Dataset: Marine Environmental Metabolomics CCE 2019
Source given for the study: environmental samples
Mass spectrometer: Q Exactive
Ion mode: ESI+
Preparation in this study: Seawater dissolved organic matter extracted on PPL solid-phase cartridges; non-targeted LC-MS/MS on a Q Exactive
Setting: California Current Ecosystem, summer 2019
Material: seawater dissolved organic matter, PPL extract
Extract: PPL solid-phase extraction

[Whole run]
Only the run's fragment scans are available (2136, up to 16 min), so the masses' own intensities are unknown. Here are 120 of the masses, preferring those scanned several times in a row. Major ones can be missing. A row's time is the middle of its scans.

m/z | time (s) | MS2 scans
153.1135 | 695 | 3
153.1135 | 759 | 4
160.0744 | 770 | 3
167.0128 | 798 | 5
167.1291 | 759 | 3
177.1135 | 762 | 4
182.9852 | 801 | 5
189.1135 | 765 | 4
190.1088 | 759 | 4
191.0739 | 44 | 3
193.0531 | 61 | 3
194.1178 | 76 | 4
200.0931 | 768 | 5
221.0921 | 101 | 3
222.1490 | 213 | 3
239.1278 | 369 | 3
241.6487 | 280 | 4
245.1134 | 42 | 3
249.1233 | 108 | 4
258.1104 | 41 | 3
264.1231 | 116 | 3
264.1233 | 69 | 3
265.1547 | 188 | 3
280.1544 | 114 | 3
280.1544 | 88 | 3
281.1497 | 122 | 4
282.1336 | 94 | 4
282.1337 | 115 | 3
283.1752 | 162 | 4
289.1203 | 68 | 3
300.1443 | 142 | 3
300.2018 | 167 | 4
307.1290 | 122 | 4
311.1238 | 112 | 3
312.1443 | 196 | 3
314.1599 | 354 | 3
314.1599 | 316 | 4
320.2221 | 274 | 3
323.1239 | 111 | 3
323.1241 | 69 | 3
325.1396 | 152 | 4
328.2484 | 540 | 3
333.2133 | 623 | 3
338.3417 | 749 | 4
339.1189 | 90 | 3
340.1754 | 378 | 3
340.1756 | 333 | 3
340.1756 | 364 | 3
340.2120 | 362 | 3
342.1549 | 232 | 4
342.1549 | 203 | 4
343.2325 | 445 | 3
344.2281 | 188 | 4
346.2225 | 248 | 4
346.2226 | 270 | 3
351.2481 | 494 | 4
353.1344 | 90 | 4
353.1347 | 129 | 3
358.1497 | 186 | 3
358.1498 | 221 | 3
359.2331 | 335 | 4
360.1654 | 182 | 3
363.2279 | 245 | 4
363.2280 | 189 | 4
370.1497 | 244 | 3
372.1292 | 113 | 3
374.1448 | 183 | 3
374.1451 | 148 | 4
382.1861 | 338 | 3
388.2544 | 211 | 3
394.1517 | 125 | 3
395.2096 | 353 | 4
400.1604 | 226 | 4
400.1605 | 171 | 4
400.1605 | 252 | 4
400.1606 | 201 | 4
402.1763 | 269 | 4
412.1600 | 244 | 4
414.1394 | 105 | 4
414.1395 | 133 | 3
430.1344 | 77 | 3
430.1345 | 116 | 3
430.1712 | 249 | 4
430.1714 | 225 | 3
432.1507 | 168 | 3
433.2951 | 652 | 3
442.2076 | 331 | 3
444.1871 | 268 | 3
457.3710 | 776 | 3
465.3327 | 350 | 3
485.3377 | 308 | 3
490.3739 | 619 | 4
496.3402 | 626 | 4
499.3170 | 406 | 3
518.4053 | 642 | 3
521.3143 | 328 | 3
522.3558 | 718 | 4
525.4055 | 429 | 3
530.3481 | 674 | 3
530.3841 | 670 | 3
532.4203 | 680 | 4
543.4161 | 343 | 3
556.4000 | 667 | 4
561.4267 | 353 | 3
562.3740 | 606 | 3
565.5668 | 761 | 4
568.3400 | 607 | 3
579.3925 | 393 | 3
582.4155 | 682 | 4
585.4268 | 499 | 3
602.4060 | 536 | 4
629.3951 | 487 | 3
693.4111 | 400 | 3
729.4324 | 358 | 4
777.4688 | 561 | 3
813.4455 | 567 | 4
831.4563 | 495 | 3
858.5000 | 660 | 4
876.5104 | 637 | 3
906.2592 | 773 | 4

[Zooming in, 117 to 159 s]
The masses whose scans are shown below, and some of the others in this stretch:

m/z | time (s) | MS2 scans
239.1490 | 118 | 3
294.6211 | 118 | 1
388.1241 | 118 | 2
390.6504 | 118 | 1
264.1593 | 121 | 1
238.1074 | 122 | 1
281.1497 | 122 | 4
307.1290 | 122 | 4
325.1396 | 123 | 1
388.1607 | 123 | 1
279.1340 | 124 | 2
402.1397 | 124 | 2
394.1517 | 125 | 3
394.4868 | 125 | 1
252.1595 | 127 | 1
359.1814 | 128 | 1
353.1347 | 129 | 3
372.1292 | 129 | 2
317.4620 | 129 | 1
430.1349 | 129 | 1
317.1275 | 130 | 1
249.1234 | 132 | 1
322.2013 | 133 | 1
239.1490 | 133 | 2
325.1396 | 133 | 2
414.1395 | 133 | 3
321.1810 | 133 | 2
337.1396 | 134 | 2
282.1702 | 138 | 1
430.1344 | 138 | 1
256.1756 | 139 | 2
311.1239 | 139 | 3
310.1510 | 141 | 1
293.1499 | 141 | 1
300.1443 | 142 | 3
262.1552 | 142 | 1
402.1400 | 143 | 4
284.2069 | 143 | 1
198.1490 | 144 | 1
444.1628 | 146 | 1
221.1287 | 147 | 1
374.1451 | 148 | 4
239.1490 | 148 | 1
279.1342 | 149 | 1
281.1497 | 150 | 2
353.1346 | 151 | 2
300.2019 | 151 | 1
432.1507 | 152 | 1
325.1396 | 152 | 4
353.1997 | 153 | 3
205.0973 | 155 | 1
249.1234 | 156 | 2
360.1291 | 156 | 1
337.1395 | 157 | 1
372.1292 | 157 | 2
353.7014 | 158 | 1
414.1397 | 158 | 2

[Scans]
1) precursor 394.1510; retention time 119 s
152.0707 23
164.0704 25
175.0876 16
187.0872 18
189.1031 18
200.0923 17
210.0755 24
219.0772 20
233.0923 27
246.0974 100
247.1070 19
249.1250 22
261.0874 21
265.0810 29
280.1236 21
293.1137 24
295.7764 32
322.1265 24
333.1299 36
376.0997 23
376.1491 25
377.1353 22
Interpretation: By mass alone: 152.0707 C8H10NO2+.

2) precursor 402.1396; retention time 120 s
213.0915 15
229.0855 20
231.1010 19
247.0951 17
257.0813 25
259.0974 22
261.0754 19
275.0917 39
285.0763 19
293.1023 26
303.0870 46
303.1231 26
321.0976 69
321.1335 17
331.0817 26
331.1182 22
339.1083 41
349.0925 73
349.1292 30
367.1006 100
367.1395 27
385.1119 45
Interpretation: Ion C17H24NO10+, likely [M+NH4]+ of C17H20O10; structure open.
Assigned peaks:
  213.0915: C14H13O2+
  257.0813: C15H13O4+
  259.0974: C15H15O4+
  275.0917: C15H15O5+
  285.0763: C16H13O5+
  293.1023: C15H17O6+ (loss of C2H7NO4)
  303.0870: C16H15O6+
  321.0976: C16H17O7+
  331.0817: C17H15O7+
  339.1083: C16H19O8+ (loss of CH5NO2)
  349.0925: C17H17O8+ (loss of 2 H2O + NH3)

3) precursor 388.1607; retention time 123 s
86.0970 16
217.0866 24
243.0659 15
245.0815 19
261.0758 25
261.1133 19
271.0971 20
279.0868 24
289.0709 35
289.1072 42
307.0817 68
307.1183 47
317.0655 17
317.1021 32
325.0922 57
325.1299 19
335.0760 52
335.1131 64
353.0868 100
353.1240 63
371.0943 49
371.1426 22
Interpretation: Ion C17H26NO9+, likely [M+NH4]+ of C17H22O9; structure open.
Assigned peaks:
  243.0659: C14H11O4+
  245.0815: C14H13O4+
  261.0758: C14H13O5+
  261.1133: C15H17O4+
  271.0971: C16H15O4+
  279.0868: C14H15O6+
  289.0709: C15H13O6+
  289.1072: C16H17O5+
  307.0817: C15H15O7+
  307.1183: C16H19O6+
  317.1021: C17H17O6+
  325.0922: C15H17O8+
  325.1299: C16H21O7+ (loss of CH5NO2)
  335.1131: C17H19O7+ (loss of 2 H2O + NH3)
  353.1240: C17H21O8+ (loss of H2O + NH3)

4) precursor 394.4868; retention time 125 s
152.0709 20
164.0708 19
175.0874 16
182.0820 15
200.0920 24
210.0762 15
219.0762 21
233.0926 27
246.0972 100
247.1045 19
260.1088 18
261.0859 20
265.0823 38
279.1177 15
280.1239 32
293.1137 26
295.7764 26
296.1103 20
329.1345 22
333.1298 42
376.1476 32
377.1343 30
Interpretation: By mass alone: 152.0709 C8H10NO2+.

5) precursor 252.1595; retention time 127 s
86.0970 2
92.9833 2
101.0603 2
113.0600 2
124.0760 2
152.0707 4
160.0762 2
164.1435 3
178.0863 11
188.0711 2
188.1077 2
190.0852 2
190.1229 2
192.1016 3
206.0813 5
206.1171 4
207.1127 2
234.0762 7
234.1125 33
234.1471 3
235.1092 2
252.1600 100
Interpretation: Ion formula probably C14H22NO3+.

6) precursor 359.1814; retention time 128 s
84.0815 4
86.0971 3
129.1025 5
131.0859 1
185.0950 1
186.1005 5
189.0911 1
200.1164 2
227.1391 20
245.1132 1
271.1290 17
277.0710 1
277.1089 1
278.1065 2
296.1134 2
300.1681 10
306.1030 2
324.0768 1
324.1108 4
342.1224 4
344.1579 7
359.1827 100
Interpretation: Ion formula probably C16H27N2O7+. A better scan would help confirm this.
Assigned peaks:
  84.0815: C5H10N+
  86.0971: C5H12N+
  129.1025: C6H13N2O+
  131.0859: C10H11+
  189.0911: C12H13O2+
  227.1391: C11H19N2O3+ (loss of C5H8O4)
  245.1132: C10H17N2O5+ (loss of C6H10O2)
  271.1290: C12H19N2O5+ (loss of C4H8O2)
  277.1089: C15H17O5+
  296.1134: C14H18NO6+
  300.1681: C14H24N2O5+•
  344.1579: C15H24N2O7+•
  359.1827: precursor

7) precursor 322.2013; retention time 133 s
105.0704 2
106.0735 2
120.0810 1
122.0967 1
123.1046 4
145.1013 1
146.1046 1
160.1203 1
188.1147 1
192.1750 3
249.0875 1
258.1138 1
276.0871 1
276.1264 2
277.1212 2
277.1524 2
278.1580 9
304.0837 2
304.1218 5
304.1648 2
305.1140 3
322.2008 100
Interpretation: Ion formula probably C18H28NO4+.

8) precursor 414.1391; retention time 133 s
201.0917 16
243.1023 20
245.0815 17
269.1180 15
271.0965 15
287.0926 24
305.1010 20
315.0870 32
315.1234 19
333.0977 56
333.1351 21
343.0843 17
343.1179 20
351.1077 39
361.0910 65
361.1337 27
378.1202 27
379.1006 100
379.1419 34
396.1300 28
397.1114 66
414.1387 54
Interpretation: Composition C18H24NO10+; not identified further.
Assigned peaks:
  201.0917: C13H13O2+
  243.1023: C15H15O3+ (loss of C3H9NO7)
  245.0815: C14H13O4+ (loss of C4H11NO6)
  269.1180: C17H17O3+
  271.0965: C16H15O4+
  287.0926: C16H15O5+
  315.0870: C17H15O6+
  333.0977: C17H17O7+
  351.1077: C17H19O8+ (loss of CH5NO2)
  378.1202: C18H20NO8+ (loss of 2 H2O)
  396.1300: C18H22NO9+ (loss of H2O)
  414.1387: precursor

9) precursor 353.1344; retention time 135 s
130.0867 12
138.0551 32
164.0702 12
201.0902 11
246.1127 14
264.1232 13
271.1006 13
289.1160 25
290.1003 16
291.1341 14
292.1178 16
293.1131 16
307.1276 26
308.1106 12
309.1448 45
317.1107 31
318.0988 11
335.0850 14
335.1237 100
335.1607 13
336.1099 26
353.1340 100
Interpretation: Ion formula probably C16H21N2O7+.

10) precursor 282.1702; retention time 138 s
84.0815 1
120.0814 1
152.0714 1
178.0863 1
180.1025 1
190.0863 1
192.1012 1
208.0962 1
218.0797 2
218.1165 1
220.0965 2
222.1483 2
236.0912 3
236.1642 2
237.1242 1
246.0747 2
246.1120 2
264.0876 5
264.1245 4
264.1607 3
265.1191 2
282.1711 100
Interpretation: Ion C15H24NO4+, likely [M+H]+ of C15H23NO4; structure open.

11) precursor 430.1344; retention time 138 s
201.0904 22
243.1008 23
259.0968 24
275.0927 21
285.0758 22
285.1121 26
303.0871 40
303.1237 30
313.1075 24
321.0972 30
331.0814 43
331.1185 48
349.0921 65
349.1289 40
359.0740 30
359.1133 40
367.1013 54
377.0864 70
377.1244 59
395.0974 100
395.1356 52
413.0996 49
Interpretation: Ion C18H24NO11+, likely [M+NH4]+ of C18H20O11; structure open.

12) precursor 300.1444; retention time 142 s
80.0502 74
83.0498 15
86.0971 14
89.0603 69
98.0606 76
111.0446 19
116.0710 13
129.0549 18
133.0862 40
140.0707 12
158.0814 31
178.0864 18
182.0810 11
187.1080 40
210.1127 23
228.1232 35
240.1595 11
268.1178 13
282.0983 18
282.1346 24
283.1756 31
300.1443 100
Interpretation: Composition C14H22NO6+; not identified further. A better scan would help confirm this.
Assigned peaks:
  80.0502: C5H6N+
  83.0498: C5H7O+
  86.0971: C5H12N+
  89.0603: C4H9O2+
  98.0606: C5H8NO+
  111.0446: C6H7O2+ (loss of C8H15NO4)
  116.0710: C5H10NO2+ (loss of C9H12O4)
  129.0549: C6H9O3+ (loss of C8H13NO3)
  140.0707: C7H10NO2+ (loss of C7H12O4)
  158.0814: C7H12NO3+ (loss of C7H10O3)
  178.0864: C10H12NO2+ (loss of C4H10O4)
  182.0810: C9H12NO3+ (loss of C5H10O3)
  210.1127: C11H16NO3+ (loss of C3H6O3)
  228.1232: C11H18NO4+ (loss of C3H4O2)
  282.1346: C14H20NO5+ (loss of H2O)
  300.1443: precursor

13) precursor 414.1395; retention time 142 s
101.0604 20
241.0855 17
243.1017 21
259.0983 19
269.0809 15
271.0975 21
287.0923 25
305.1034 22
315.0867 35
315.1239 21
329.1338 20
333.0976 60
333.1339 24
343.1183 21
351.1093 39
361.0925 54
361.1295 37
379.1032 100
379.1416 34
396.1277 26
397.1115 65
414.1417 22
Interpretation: Ion C18H24NO10+, likely [M+NH4]+ of C18H20O10; structure open.
Assigned peaks:
  101.0604: C5H9O2+
  243.1017: C15H15O3+ (loss of C3H9NO7)
  259.0983: C15H15O4+ (loss of C3H9NO6)
  269.0809: C16H13O4+
  271.0975: C16H15O4+
  287.0923: C16H15O5+
  305.1034: C16H17O6+ (loss of C2H7NO4)
  315.0867: C17H15O6+
  333.0976: C17H17O7+
  351.1093: C17H19O8+ (loss of CH5NO2)
  361.0925: C18H17O8+ (loss of 2 H2O + NH3)
  379.1032: C18H19O9+ (loss of H2O + NH3)
  414.1417: precursor

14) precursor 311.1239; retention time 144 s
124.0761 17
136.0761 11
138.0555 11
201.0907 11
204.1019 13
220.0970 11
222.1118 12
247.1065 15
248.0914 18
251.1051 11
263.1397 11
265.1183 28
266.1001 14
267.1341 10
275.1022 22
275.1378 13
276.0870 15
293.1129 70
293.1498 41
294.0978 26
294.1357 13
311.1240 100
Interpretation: Ion C14H19N2O6+, likely [M+H]+ of C14H18N2O6; structure open.

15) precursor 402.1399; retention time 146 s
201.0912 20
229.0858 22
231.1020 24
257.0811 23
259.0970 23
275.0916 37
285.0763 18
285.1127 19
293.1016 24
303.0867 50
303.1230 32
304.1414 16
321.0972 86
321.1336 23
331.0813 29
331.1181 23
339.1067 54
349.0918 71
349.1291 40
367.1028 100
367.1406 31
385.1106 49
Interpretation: Ion C17H24NO10+, likely [M+NH4]+ of C17H20O10; structure open.
Assigned peaks:
  201.0912: C13H13O2+
  229.0858: C14H13O3+
  231.1020: C14H15O3+ (loss of C3H9NO7)
  257.0811: C15H13O4+
  259.0970: C15H15O4+
  275.0916: C15H15O5+
  285.0763: C16H13O5+
  303.0867: C16H15O6+
  321.0972: C16H17O7+
  331.0813: C17H15O7+
  367.1028: C17H19O9+ (loss of H2O + NH3)

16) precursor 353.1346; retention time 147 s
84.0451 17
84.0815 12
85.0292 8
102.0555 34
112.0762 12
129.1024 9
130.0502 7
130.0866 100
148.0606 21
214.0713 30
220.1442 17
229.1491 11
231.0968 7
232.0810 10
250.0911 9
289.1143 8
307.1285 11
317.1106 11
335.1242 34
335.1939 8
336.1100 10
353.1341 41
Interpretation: Ion formula probably C16H21N2O7+.
Assigned peaks:
  84.0451: C4H6NO+
  84.0815: C5H10N+
  85.0292: C4H5O2+
  102.0555: C4H8NO2+
  112.0762: C6H10NO+
  129.1024: C6H13N2O+
  130.0502: C5H8NO3+
  130.0866: C6H12NO2+
  148.0606: C5H10NO4+
  214.0713: C9H12NO5+ (loss of C7H9NO2)
  335.1242: C16H19N2O6+ (loss of H2O)
  336.1100: C16H18NO7+ (loss of NH3)
  353.1341: precursor

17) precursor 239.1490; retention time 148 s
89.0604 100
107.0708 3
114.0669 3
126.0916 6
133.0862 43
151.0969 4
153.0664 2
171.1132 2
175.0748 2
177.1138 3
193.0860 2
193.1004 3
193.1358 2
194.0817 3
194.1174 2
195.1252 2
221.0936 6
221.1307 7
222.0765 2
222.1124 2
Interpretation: Ion C10H23O6+, likely [M+H]+ of C10H22O6; structure open. Class: Organooxygen compounds. A better scan would help confirm this.
Assigned peaks:
  89.0604: C4H9O2+ (loss of C6H14O4)

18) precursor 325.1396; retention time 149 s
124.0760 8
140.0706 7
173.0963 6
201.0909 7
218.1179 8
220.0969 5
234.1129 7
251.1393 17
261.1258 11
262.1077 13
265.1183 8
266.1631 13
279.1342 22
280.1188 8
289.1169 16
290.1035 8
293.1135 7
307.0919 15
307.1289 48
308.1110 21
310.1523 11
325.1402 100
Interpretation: Composition C15H21N2O6+; not identified further.
Assigned peaks:
  124.0760: C7H10NO+
  140.0706: C7H10NO2+ (loss of C8H11NO4)
  173.0963: C12H13O+ (loss of C3H8N2O5)
  201.0909: C13H13O2+ (loss of C2H8N2O4)
  218.1179: C13H16NO2+ (loss of C2H5NO4)
  220.0969: C12H14NO3+ (loss of C3H7NO3)
  234.1129: C13H16NO3+ (loss of C2H5NO3)
  251.1393: C13H19N2O3+ (loss of C2H2O3)
  262.1077: C14H16NO4+ (loss of CH5NO2)
  265.1183: C13H17N2O4+ (loss of C2H4O2)
  279.1342: C14H19N2O4+ (loss of CH2O2)
  280.1188: C14H18NO5+ (loss of CH3NO)
  290.1035: C15H16NO5+ (loss of H2O + NH3)
  293.1135: C14H17N2O5+ (loss of CH4O)
  307.1289: C15H19N2O5+ (loss of H2O)
  325.1402: precursor

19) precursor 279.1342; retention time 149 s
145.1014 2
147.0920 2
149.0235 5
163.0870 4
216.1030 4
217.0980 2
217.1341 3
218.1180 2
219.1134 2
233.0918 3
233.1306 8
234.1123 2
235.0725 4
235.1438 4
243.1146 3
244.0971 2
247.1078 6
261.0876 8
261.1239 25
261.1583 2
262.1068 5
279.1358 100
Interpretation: Composition C14H19N2O4+; not identified further.
Assigned peaks:
  147.0920: C9H11N2+ (loss of C5H8O4)
  149.0235: C8H5O3+ (loss of C6H14N2O)
  163.0870: C9H11N2O+ (loss of C5H8O3)
  216.1030: C13H14NO2+ (loss of CH5NO2)
  217.0980: C12H13N2O2+ (loss of C2H6O2)
  217.1341: C13H17N2O+ (loss of CH2O3)
  218.1180: C13H16NO2+ (loss of CH3NO2)
  219.1134: C12H15N2O2+ (loss of C2H4O2)
  235.0725: C11H11N2O4+ (loss of C3H8)
  243.1146: C14H15N2O2+ (loss of 2 H2O)
  244.0971: C14H14NO3+ (loss of H2O + NH3)
  247.1078: C13H15N2O3+ (loss of CH4O)
  261.1239: C14H17N2O3+ (loss of H2O)
  279.1358: precursor

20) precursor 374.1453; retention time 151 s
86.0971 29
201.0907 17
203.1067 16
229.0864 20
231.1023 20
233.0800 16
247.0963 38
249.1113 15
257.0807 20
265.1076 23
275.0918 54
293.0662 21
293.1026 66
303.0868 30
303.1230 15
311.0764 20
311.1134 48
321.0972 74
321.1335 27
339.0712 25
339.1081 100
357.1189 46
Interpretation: Composition C16H24NO9+; not identified further.
Assigned peaks:
  203.1067: C13H15O2+ (loss of C3H9NO7)
  229.0864: C14H13O3+
  231.1023: C14H15O3+
  265.1076: C14H17O5+ (loss of C2H7NO4)
  275.0918: C15H15O5+
  293.0662: C14H13O7+
  293.1026: C15H17O6+
  303.0868: C16H15O6+
  311.0764: C14H15O8+
  311.1134: C15H19O7+ (loss of CH5NO2)
  321.0972: C16H17O7+ (loss of 2 H2O + NH3)
  339.1081: C16H19O8+ (loss of H2O + NH3)
  357.1189: C16H21O9+ (loss of NH3)

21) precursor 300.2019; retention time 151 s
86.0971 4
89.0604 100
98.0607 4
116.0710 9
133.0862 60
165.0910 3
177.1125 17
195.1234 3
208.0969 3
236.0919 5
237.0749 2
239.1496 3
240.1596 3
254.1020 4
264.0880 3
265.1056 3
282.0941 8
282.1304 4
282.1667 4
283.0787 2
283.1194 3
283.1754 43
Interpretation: Hexaethylene glycol, OCCOCCOCCOCCOCCOCCO; C12H26O7, [M+NH4]+. No standard was run. Class: Organooxygen compounds.
Possible structures for C12H26O7 [M+NH4]+ (probability):
  Hexaethylene glycol, OCCOCCOCCOCCOCCOCCO: 0.93
  something else: 0.07
Assigned peaks:
  89.0604: C4H9O2+
  283.1754: C12H27O7+ (loss of NH3)

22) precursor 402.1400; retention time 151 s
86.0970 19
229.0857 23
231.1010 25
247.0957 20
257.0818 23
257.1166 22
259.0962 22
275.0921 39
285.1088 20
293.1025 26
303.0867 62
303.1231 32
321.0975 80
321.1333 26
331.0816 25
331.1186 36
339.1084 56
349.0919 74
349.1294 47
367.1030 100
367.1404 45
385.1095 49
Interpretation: Ion C17H24NO10+, likely [M+NH4]+ of C17H20O10; structure open.
Assigned peaks:
  257.0818: C15H13O4+
  275.0921: C15H15O5+
  293.1025: C15H17O6+ (loss of C2H7NO4)
  303.0867: C16H15O6+
  321.0975: C16H17O7+
  331.0816: C17H15O7+
  339.1084: C16H19O8+ (loss of CH5NO2)
  349.0919: C17H17O8+ (loss of 2 H2O + NH3)
  367.1030: C17H19O9+ (loss of H2O + NH3)

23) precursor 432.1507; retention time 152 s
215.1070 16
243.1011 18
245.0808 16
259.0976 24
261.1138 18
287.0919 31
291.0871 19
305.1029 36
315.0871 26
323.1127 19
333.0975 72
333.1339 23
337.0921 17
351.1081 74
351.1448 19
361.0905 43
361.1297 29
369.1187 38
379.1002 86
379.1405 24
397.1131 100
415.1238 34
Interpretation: Ion C18H26NO11+, likely [M+NH4]+ of C18H22O11; structure open.
Assigned peaks:
  215.1070: C14H15O2+
  259.0976: C15H15O4+
  261.1138: C15H17O4+ (loss of C3H9NO7)
  287.0919: C16H15O5+
  291.0871: C15H15O6+
  305.1029: C16H17O6+
  315.0871: C17H15O6+
  323.1127: C16H19O7+ (loss of C2H7NO4)
  333.0975: C17H17O7+
  337.0921: C16H17O8+
  351.1081: C17H19O8+
  369.1187: C17H21O9+ (loss of CH5NO2)
  397.1131: C18H21O10+ (loss of H2O + NH3)
  415.1238: C18H23O11+ (loss of NH3)

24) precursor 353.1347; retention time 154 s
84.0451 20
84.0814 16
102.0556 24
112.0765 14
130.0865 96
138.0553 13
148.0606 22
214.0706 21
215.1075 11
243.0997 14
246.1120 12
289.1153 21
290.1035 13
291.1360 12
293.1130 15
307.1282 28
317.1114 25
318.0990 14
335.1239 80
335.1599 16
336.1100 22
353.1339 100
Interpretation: Ion C16H21N2O7+, likely [M+H]+ of C16H20N2O7; structure open. Class: Carboxylic acids and derivatives.
Assigned peaks:
  84.0451: C4H6NO+
  84.0814: C5H10N+
  102.0556: C4H8NO2+
  112.0765: C6H10NO+
  130.0865: C6H12NO2+
  138.0553: C7H8NO2+
  148.0606: C5H10NO4+
  215.1075: C14H15O2+ (loss of C2H6N2O5)
  290.1035: C15H16NO5+ (loss of CH5NO2)
  291.1360: C15H19N2O4+ (loss of CH2O3)
  318.0990: C16H16NO6+ (loss of H2O + NH3)
  335.1239: C16H19N2O6+ (loss of H2O)
  336.1100: C16H18NO7+ (loss of NH3)
  353.1339: precursor

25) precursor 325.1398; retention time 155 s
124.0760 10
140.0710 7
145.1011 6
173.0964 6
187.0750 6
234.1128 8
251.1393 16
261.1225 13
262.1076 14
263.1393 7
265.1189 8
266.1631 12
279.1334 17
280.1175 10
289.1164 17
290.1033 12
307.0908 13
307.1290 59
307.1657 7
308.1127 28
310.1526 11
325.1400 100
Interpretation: Composition C15H21N2O6+; not identified further.
Assigned peaks:
  124.0760: C7H10NO+
  140.0710: C7H10NO2+ (loss of C8H11NO4)
  173.0964: C12H13O+ (loss of C3H8N2O5)
  234.1128: C13H16NO3+ (loss of C2H5NO3)
  251.1393: C13H19N2O3+ (loss of C2H2O3)
  262.1076: C14H16NO4+ (loss of CH5NO2)
  263.1393: C14H19N2O3+ (loss of CH2O3)
  265.1189: C13H17N2O4+ (loss of C2H4O2)
  290.1033: C15H16NO5+ (loss of H2O + NH3)
  307.1290: C15H19N2O5+ (loss of H2O)
  325.1400: precursor

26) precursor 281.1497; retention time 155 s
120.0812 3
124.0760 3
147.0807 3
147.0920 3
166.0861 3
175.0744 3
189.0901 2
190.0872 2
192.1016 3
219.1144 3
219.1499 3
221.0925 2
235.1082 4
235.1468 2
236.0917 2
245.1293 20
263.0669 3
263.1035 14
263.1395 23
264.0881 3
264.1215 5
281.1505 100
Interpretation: Composition C14H21N2O4+; not identified further. A better scan would help confirm this.
Assigned peaks:
  120.0812: C8H10N+ (loss of C6H11NO4)
  124.0760: C7H10NO+ (loss of C7H11NO3)
  147.0807: C10H11O+ (loss of C4H10N2O3)
  147.0920: C9H11N2+ (loss of C5H10O4)
  166.0861: C9H12NO2+ (loss of C5H9NO2)
  190.0872: C11H12NO2+ (loss of C3H9NO2)
  192.1016: C11H14NO2+ (loss of C3H7NO2)
  219.1144: C12H15N2O2+ (loss of C2H6O2)
  219.1499: C13H19N2O+ (loss of CH2O3)
  221.0925: C11H13N2O3+ (loss of C3H8O)
  235.1082: C12H15N2O3+ (loss of C2H6O)
  236.0917: C12H14NO4+ (loss of C2H7N)
  245.1293: C14H17N2O2+ (loss of 2 H2O)
  263.1395: C14H19N2O3+ (loss of H2O)
  281.1505: precursor

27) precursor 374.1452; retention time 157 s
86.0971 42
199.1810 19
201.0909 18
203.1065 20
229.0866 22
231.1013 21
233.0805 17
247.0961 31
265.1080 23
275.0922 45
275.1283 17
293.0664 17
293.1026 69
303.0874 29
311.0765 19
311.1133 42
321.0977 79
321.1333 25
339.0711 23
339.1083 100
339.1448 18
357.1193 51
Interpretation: Composition C16H24NO9+; not identified further.
Assigned peaks:
  201.0909: C13H13O2+
  203.1065: C13H15O2+ (loss of C3H9NO7)
  229.0866: C14H13O3+
  265.1080: C14H17O5+ (loss of C2H7NO4)
  275.0922: C15H15O5+
  293.0664: C14H13O7+
  293.1026: C15H17O6+
  303.0874: C16H15O6+
  311.0765: C14H15O8+
  311.1133: C15H19O7+ (loss of CH5NO2)
  321.0977: C16H17O7+ (loss of 2 H2O + NH3)
  339.1083: C16H19O8+ (loss of H2O + NH3)
  357.1193: C16H21O9+ (loss of NH3)

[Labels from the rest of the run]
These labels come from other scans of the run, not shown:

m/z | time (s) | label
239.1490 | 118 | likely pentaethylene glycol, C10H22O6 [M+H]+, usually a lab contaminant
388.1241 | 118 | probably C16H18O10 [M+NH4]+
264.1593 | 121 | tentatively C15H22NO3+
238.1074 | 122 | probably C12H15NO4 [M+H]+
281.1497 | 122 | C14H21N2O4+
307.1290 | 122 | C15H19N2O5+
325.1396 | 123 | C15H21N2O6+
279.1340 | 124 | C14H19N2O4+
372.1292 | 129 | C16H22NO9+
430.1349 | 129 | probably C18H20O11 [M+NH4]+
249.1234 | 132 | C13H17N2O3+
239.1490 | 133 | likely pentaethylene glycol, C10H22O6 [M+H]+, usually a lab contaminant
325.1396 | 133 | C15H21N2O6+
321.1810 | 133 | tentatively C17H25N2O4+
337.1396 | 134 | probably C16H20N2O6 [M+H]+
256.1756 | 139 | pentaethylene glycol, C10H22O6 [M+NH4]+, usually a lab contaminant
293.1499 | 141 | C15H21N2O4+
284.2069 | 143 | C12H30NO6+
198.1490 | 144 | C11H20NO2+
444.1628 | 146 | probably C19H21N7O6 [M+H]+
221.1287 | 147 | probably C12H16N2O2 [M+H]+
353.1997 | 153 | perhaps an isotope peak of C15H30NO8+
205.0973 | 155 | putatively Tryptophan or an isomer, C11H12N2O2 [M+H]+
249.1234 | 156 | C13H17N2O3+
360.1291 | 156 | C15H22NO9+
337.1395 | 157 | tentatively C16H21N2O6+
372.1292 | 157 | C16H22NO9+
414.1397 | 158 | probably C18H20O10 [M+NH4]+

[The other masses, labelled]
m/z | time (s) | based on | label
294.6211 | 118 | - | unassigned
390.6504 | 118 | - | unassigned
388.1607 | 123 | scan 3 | probably C17H22O9 [M+NH4]+
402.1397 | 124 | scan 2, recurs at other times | probably C17H20O10 [M+NH4]+ (perhaps background, or a peak's tail)
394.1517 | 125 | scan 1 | unassigned
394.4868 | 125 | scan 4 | unassigned
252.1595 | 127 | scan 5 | tentatively C14H22NO3+
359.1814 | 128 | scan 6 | tentatively C16H27N2O7+
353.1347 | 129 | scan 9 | tentatively C16H21N2O7+
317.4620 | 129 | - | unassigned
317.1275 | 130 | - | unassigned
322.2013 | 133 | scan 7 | tentatively C18H28NO4+
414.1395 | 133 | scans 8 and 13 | probably C18H20O10 [M+NH4]+
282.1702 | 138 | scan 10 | probably C15H23NO4 [M+H]+
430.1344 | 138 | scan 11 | probably C18H20O11 [M+NH4]+
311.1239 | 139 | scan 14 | probably C14H18N2O6 [M+H]+
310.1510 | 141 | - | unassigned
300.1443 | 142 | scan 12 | probably C14H22NO6+
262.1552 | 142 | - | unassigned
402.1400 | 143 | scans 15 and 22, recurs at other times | probably C17H20O10 [M+NH4]+ (perhaps background, or a peak's tail)
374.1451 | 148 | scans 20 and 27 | C16H24NO9+
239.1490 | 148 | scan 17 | probably C10H22O6 [M+H]+
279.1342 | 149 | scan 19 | C14H19N2O4+
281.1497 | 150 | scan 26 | probably C14H21N2O4+
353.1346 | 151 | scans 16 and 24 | probably C16H20N2O7 [M+H]+
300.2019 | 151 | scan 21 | Hexaethylene glycol, C12H26O7 [M+NH4]+, usually a lab contaminant
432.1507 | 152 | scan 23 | probably C18H22O11 [M+NH4]+
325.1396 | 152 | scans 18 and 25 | C15H21N2O6+
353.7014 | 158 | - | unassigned